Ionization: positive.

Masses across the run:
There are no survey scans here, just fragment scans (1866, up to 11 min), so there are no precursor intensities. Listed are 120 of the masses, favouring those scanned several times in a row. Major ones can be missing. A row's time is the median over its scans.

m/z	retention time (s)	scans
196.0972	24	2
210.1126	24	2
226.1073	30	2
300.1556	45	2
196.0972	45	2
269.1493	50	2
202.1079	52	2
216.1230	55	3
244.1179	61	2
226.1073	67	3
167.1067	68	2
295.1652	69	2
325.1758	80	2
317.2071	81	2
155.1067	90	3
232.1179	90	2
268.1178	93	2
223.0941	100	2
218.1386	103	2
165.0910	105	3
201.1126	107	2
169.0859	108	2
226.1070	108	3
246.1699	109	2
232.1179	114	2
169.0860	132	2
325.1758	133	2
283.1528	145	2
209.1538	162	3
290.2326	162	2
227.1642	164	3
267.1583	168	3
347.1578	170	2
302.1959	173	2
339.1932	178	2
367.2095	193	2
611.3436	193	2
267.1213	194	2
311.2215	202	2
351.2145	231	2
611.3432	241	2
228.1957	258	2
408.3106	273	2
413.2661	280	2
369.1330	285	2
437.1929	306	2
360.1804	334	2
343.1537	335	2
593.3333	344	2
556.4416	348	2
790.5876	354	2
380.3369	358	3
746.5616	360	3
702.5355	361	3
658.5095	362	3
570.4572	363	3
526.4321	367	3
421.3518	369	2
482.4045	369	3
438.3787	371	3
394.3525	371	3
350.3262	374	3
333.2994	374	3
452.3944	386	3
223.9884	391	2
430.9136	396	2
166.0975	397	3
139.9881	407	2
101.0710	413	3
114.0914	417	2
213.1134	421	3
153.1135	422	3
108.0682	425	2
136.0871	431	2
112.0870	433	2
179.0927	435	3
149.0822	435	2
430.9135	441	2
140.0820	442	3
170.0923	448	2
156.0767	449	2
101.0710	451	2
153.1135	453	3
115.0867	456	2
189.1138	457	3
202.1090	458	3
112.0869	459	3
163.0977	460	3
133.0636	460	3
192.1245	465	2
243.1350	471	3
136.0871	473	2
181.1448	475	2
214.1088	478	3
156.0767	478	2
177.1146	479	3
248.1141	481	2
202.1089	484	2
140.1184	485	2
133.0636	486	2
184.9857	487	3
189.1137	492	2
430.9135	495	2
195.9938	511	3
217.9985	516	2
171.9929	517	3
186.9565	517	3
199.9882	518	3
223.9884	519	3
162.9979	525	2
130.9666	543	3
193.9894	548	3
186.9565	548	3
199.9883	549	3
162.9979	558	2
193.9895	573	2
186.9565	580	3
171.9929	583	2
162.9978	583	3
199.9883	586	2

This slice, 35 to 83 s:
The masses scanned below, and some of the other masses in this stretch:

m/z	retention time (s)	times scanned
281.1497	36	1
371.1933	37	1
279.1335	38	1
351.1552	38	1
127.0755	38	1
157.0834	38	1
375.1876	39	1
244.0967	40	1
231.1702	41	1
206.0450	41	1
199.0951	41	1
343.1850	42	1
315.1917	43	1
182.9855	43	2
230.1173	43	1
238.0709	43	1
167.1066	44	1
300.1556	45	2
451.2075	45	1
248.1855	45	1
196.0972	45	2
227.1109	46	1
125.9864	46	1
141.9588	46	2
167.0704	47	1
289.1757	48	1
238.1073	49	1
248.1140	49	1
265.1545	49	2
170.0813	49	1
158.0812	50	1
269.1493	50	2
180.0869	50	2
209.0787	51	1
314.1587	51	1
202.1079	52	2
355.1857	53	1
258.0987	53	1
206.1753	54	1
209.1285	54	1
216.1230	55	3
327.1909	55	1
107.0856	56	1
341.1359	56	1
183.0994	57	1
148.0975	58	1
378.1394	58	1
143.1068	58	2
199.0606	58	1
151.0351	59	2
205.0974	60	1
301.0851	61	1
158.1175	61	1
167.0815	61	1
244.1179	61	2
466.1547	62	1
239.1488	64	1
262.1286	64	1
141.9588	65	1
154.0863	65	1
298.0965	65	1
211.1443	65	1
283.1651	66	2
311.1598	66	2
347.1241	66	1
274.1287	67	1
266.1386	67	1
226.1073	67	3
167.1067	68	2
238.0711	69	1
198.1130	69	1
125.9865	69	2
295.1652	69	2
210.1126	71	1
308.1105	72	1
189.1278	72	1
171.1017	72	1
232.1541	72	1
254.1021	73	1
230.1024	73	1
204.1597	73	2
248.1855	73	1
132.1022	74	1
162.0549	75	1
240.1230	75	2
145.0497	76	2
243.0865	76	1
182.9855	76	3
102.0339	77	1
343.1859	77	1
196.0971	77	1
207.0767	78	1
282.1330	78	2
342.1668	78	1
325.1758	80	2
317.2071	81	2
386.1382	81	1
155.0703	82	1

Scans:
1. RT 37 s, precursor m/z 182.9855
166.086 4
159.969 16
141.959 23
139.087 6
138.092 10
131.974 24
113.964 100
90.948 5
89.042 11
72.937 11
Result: Likely inorganic or metal-containing ion.

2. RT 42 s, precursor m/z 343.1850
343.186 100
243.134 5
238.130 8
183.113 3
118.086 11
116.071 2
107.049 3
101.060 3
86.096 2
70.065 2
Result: Tentative composition C16H27N2O6+. This scan alone may not settle the call.

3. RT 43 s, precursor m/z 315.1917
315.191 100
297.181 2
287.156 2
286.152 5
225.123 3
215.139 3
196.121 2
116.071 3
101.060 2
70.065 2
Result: Mass differences fit H2O to 297.181. Tentative composition C15H27N2O5+. This scan alone may not settle the call.
Chance of each structure for C15H26N2O5 [M+H]+:
  CC(C)C(NC(=O)OC(C)(C)C)C(=O)N1CCCC1C(=O)O: 0.10
  CCC(O)C(=O)NC(C(=O)N1CCCC1C(=O)O)C(C)CC: 0.04
  CCC(C)C(NC(=O)CC(C)O)C(=O)N1CCCC1C(=O)O: 0.03
  none of these: 0.83

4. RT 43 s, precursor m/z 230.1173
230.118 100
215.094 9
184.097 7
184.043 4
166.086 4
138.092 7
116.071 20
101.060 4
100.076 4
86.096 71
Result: Fragments: 166.086 C9H12NO2+, 138.092 C8H12NO+, 116.071 C5H10NO2+, 101.060 C5H9O2+, 100.076 C5H10NO+. Likely formula C14H15NO2 ([M+H]+, ion C14H16NO2+).

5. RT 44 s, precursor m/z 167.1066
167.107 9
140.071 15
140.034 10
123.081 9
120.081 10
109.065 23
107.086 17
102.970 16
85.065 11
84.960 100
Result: Mass differences fit C2H4O2 to 107.086. Assigned product ions: 109.065 C7H9O+, 107.086 C8H11+, 85.065 C5H9O+. Likely formula C10H14O2 ([M+H]+, ion C10H15O2+). Some main peaks are unassigned, so the spectrum may be mixed.

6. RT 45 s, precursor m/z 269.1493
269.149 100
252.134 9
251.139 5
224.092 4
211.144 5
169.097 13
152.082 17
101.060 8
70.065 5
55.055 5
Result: Mass differences fit H2O to 251.139, C2H7N to 224.092. Tentative composition C13H21N2O4+. This scan alone may not settle the call.

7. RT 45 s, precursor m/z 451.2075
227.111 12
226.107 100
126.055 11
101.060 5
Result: Likely formula C11H15NO4 ([2M+H]+, ion C22H31N2O8+). This ion alone may not settle the call.

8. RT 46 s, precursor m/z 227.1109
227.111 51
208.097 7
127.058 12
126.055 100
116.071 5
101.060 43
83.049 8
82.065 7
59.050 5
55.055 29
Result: Likely formula C11H15NO4 ([M+H]+, ion C11H16NO4+). The selected precursor is its M+1 isotope peak.

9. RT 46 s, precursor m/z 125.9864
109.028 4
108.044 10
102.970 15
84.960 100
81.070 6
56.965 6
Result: Reads as calcium adduct ion (CaC3H4NO2+).

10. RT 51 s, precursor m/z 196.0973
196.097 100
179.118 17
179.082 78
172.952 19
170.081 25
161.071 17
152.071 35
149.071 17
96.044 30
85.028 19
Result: Peaks explained: 170.081 C8H12NO3+, 152.071 C8H10NO2+, 96.044 C5H6NO+, 85.028 C4H5O2+. Tentative composition C10H14NO3+.

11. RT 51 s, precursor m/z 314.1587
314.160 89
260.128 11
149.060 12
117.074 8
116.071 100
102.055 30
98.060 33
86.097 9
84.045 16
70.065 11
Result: Mass differences fit 3 H2O to 260.128. Candidate ion formulas, none certain: C15H24NO6+ 0.65. The first would be C15H23NO6 as [M+H]+. Assuming C15H24NO6+: fragments: 116.071 C5H10NO2+, 102.055 C4H8NO2+, 98.060 C5H8NO+. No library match.

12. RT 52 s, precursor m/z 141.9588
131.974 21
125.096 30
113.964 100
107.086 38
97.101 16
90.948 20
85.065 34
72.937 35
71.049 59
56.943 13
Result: Reads as iron adduct ion (FeC3H4NO2+).

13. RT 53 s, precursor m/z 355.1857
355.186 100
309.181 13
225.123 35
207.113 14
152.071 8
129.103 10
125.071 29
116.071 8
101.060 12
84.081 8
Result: Mass differences fit CH2O2 to 309.181. Peaks explained: 309.181 C16H25N2O4+, 225.123 C11H17N2O3+, 207.113 C11H15N2O2+, 125.071 C6H9N2O+. Tentative composition C17H27N2O6+.
Chance of each structure for C17H26N2O6 [M+H]+:
  CC(C)(CO)C(O)C(=O)NCCC(=O)NCCc1ccc(O)c(O)c1: 0.07
  CC(C)CC1C(=O)N2CCCC2C2(O)OC(C(=O)O)(C(C)C)C(=O)N12: 0.03
  none of these: 0.90

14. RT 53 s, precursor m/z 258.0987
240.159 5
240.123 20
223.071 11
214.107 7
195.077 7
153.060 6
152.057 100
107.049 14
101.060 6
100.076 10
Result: Fragment formulas: 152.057 C5H6N5O+, 107.049 C7H7O+. Likely formula C12H11N5O2 ([M+H]+, ion C12H12N5O2+).

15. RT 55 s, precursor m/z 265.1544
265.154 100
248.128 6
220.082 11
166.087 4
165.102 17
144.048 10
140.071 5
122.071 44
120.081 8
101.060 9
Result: Mass differences fit NH3 to 248.128. Assigned product ions: 248.128 C14H18NO3+, 166.087 C9H12NO2+, 165.102 C9H13N2O+, 140.071 C7H10NO2+, 120.081 C8H10N+, 101.060 C5H9O2+. Tentative composition C14H21N2O3+.

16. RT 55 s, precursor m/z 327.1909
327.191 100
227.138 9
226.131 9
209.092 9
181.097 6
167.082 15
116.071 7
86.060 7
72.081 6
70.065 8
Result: Likely formula C16H26N2O5 ([M+H]+, ion C16H27N2O5+). This scan alone may not settle the call.
Chance of each structure for C16H26N2O5 [M+H]+:
  CC(C)(C)OC(=O)N1CCCC(C(=O)N2CCCC2C(=O)O)C1: 0.31
  none of these: 0.69

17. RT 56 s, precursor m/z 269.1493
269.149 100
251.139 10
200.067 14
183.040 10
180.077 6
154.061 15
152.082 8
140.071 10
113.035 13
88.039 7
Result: Mass differences fit H2O to 251.139. Likely formula C13H20N2O4 ([M+H]+, ion C13H21N2O4+). This scan alone may not settle the call.

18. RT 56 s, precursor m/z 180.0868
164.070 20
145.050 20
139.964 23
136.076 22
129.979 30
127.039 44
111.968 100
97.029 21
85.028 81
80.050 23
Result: Mass differences fit H2O + NH3 to 145.050. Fragment formulas: 127.039 C6H7O3+, 97.029 C5H5O2+, 85.028 C4H5O2+. The ion is C6H14NO5+.

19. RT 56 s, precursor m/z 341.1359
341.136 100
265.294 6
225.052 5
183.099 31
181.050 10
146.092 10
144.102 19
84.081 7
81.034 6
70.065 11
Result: Low-mass fragments fit 146.092 C5H12N3O2+, 144.102 C7H14NO2+, 84.081 C5H10N+, 81.034 C5H5O+, 70.065 C4H8N+. Candidate ion formulas, none certain: C16H17N6O3+ 0.28. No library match.

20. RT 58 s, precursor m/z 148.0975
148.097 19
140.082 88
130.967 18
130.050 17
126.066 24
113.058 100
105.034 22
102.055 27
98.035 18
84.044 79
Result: Mass differences fit C2H6O to 102.055. Low-mass fragments fit 102.055 C4H8NO2+. No formula scored well. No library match.

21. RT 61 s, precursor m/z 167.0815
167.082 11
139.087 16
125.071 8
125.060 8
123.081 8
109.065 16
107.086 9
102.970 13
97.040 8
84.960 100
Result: Mass differences fit CO to 139.087. Tentative composition C8H11N2O2+. This spectrum alone may not be enough to confirm it. Some main peaks are unassigned, so the spectrum may be mixed.

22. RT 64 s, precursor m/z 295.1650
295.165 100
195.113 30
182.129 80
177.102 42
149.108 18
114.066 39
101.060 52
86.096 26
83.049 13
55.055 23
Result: Mass differences fit C6H10O4 to 149.108. The ion is C15H23N2O4+. Likely class: Carboxylic acids and derivatives. This scan alone may not settle the call.

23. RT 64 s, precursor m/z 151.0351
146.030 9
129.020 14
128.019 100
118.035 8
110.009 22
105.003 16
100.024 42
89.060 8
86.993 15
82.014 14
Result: Reads as magnesium adduct ion (MgC5H7N2O2+).

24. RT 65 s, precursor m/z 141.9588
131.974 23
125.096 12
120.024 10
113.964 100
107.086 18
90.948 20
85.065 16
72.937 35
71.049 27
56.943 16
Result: Reads as iron adduct ion (FeC3H4NO2+).

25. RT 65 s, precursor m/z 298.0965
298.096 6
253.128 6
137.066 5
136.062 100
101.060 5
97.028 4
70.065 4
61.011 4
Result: Fragment formulas: 136.062 C5H6N5+, 101.060 C5H9O2+. Likely 5'-methylthioadenosine, CSCC1OC(n2cnc3c(N)ncnc32)C(O)C1O (C11H15N5O3S, [M+H]+).
Chance of each structure for C11H15N5O3S [M+H]+:
  5'-methylthioadenosine, CSCC1OC(n2cnc3c(N)ncnc32)C(O)C1O: 0.79
  CSCC1OCC(O)(n2cnc3c(N)ncnc32)C1O: 0.04
  none of these: 0.17

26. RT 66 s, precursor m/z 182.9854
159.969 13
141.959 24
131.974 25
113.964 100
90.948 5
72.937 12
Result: Likely inorganic or metal-containing ion.

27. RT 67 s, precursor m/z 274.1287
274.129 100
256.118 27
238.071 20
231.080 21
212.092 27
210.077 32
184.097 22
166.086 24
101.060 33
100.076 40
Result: Mass differences fit H2O to 256.118. Assigned product ions: 101.060 C5H9O2+, 100.076 C5H10NO+. Tentative composition C12H20NO6+.
Chance of each structure for C12H19NO6 [M+H]+:
  Mycosporine-GABA, COC1=C(NCCCC(=O)O)CC(O)(CO)CC1=O: 0.14
  CCOC(=O)c1cc(C(O)C(O)C(O)CO)[nH]c1C: 0.08
  none of these: 0.78

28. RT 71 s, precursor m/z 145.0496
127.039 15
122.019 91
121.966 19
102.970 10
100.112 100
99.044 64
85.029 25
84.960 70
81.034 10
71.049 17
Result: Mass differences fit H2O to 127.039, CH2O2 to 99.044, C2H4O2 to 85.029, C2H2O3 to 71.049. Fragments: 127.039 C6H7O3+, 99.044 C5H7O2+, 85.029 C4H5O2+, 81.034 C5H5O+, 71.049 C4H7O+. The ion is C6H9O4+. Some main peaks are unassigned, so the spectrum may be mixed.

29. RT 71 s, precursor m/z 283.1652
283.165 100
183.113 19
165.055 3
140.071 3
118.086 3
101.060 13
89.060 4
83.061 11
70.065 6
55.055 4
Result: Fragment formulas: 183.113 C9H15N2O2+, 101.060 C5H9O2+, 83.061 C4H7N2+, 70.065 C4H8N+. Tentative composition C14H23N2O4+.

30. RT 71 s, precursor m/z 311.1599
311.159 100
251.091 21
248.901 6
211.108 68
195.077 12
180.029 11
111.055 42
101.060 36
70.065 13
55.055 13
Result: Likely formula C15H22N2O5 ([M+H]+, ion C15H23N2O5+). This scan alone may not settle the call.

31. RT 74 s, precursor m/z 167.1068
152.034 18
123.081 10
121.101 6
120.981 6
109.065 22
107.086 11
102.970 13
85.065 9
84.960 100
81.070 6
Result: Mass differences fit C2H4O2 to 107.086. Assigned ions: 109.065 C7H9O+, 107.086 C8H11+. Likely formula C10H14O2 ([M+H]+, ion C10H15O2+). Some main peaks are unassigned, so the spectrum may be mixed.

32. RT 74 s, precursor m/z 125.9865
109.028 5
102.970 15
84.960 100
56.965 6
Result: Reads as calcium adduct ion (CaC3H4NO2+).

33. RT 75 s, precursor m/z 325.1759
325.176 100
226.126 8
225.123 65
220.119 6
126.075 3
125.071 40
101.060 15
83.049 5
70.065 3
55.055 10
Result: Tentative composition C16H25N2O5+. This scan alone may not settle the call.

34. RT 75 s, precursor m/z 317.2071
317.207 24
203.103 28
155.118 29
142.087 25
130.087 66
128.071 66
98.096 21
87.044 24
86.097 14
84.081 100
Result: Likely formula C15H28N2O5 ([M+H]+, ion C15H29N2O5+). Likely class: Carboxylic acids and derivatives.

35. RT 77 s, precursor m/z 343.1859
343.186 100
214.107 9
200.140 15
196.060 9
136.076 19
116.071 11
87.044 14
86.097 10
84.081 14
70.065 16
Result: Tentative composition C16H27N2O6+. This ion alone may not settle the call.

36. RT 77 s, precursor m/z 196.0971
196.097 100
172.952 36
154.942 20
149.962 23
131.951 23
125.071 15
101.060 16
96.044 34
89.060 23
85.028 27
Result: Low-mass fragments fit 125.071 C6H9N2O+, 101.060 C5H9O2+, 96.044 C5H6NO+, 89.060 C4H9O2+, 85.028 C4H5O2+. No formula scored well. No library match.

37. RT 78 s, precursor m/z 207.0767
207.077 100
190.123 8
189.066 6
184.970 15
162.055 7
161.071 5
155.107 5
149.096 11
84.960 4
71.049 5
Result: Mass differences fit H2O to 189.066, CH3NO to 162.055, CH2O2 to 161.071. Tentative composition C10H11N2O3+. This scan alone may not settle the call.

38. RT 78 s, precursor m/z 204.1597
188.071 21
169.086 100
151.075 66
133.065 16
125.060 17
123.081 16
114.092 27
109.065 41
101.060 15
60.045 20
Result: Tentative composition C10H22NO3+. This scan alone may not settle the call. Some main peaks are unassigned, so the spectrum may be mixed.

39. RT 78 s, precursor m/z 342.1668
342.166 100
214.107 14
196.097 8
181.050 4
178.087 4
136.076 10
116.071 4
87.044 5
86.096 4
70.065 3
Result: Low-mass fragments fit 136.076 C8H10NO+, 116.071 C5H10NO2+, 87.044 C4H7O2+, 86.096 C5H12N+, 70.065 C4H8N+. Candidate ion formulas, none certain: C13H29NO7P+ 0.10. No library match.

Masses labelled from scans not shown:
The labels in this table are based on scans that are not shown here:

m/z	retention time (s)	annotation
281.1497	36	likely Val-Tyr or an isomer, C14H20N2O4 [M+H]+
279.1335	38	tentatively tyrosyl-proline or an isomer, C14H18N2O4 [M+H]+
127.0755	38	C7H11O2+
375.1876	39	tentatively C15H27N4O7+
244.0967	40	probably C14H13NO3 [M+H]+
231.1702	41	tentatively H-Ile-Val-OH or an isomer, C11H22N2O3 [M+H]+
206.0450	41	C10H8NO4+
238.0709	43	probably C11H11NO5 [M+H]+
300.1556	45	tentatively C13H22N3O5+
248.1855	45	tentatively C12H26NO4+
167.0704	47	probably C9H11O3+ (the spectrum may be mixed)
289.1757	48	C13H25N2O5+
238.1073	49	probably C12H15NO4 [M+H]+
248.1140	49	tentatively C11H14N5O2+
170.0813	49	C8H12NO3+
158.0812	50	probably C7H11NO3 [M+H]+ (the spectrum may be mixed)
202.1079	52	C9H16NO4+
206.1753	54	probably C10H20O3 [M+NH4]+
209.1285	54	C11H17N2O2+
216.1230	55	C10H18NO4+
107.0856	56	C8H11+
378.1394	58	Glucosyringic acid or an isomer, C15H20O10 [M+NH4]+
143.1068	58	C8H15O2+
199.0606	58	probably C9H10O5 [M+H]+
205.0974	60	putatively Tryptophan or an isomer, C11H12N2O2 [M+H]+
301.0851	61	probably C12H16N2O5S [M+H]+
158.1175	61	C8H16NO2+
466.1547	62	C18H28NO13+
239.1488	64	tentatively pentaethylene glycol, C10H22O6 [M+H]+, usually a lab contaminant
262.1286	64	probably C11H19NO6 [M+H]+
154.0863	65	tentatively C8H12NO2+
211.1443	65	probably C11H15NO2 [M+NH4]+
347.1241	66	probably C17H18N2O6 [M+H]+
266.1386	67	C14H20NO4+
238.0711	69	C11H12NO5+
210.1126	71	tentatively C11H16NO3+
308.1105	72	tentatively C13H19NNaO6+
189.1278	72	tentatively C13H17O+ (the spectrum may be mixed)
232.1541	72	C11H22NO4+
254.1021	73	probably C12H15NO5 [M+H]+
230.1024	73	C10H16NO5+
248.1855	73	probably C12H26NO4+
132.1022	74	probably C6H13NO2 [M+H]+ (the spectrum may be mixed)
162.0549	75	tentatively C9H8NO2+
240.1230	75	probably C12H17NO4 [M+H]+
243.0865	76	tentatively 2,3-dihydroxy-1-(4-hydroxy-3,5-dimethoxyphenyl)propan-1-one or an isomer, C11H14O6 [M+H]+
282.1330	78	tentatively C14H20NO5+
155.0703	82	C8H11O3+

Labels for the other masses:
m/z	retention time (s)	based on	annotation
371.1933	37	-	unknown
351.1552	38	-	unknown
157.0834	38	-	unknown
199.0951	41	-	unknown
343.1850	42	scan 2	tentatively C16H27N2O6+
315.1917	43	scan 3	tentatively C15H27N2O5+
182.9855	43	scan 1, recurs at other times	probably an inorganic or metal-containing ion (perhaps background, or a peak's tail)
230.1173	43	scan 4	probably C14H15NO2 [M+H]+
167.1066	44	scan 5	probably C10H14O2 [M+H]+ (the spectrum may be mixed)
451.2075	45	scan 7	probably C11H15NO4 [2M+H]+
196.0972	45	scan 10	tentatively C10H14NO3+
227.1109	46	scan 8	perhaps an isotope peak of C11H16NO4+
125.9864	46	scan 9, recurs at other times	probably a calcium adduct ion (perhaps background, or a peak's tail)
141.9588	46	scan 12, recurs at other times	probably an iron adduct ion (perhaps background, or a peak's tail)
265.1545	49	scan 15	tentatively C14H21N2O3+
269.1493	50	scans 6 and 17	probably C13H20N2O4 [M+H]+
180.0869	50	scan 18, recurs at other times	probably C6H14NO5+ (perhaps background, or a peak's tail)
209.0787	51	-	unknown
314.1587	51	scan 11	unknown
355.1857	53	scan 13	tentatively C17H27N2O6+
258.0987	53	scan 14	probably C12H11N5O2 [M+H]+
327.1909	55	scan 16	probably C16H26N2O5 [M+H]+
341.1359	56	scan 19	unknown
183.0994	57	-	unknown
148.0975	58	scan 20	unknown
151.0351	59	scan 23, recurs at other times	probably a magnesium adduct ion (perhaps background, or a peak's tail)
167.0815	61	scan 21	tentatively C8H11N2O2+ (the spectrum may be mixed)
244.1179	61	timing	probably [M+H-H2O]+ of the molecule that gives 262.1286 (C11H19NO6)
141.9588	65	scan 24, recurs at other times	probably an iron adduct ion (perhaps background, or a peak's tail)
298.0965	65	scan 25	likely 5'-methylthioadenosine, C11H15N5O3S [M+H]+
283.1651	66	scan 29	tentatively C14H23N2O4+
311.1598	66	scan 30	probably C15H22N2O5 [M+H]+
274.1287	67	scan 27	tentatively C12H20NO6+
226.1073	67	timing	probably [M+H-2H2O]+ of the molecule that gives 262.1286 (C11H19NO6)
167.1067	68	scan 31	probably C10H14O2 [M+H]+ (the spectrum may be mixed)
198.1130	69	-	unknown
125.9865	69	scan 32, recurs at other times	probably a calcium adduct ion (perhaps background, or a peak's tail)
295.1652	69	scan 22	probably C15H23N2O4+
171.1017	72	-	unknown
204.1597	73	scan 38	tentatively C10H22NO3+ (the spectrum may be mixed)
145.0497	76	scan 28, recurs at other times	probably C6H9O4+ (the spectrum may be mixed) (perhaps background, or a peak's tail)
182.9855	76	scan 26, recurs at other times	probably an inorganic or metal-containing ion (perhaps background, or a peak's tail)
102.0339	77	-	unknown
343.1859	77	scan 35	tentatively C16H27N2O6+
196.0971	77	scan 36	unknown
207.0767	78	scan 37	tentatively C10H11N2O3+
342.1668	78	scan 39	unknown
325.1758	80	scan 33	tentatively C16H25N2O5+
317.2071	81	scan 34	probably C15H28N2O5 [M+H]+
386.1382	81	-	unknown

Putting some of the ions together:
- At 64 s, 3 masses probably come from one molecule, C11H19NO6: 262.1286 [M+H]+, 244.1179 [M+H-H2O]+ and 226.1073 [M+H-2H2O]+.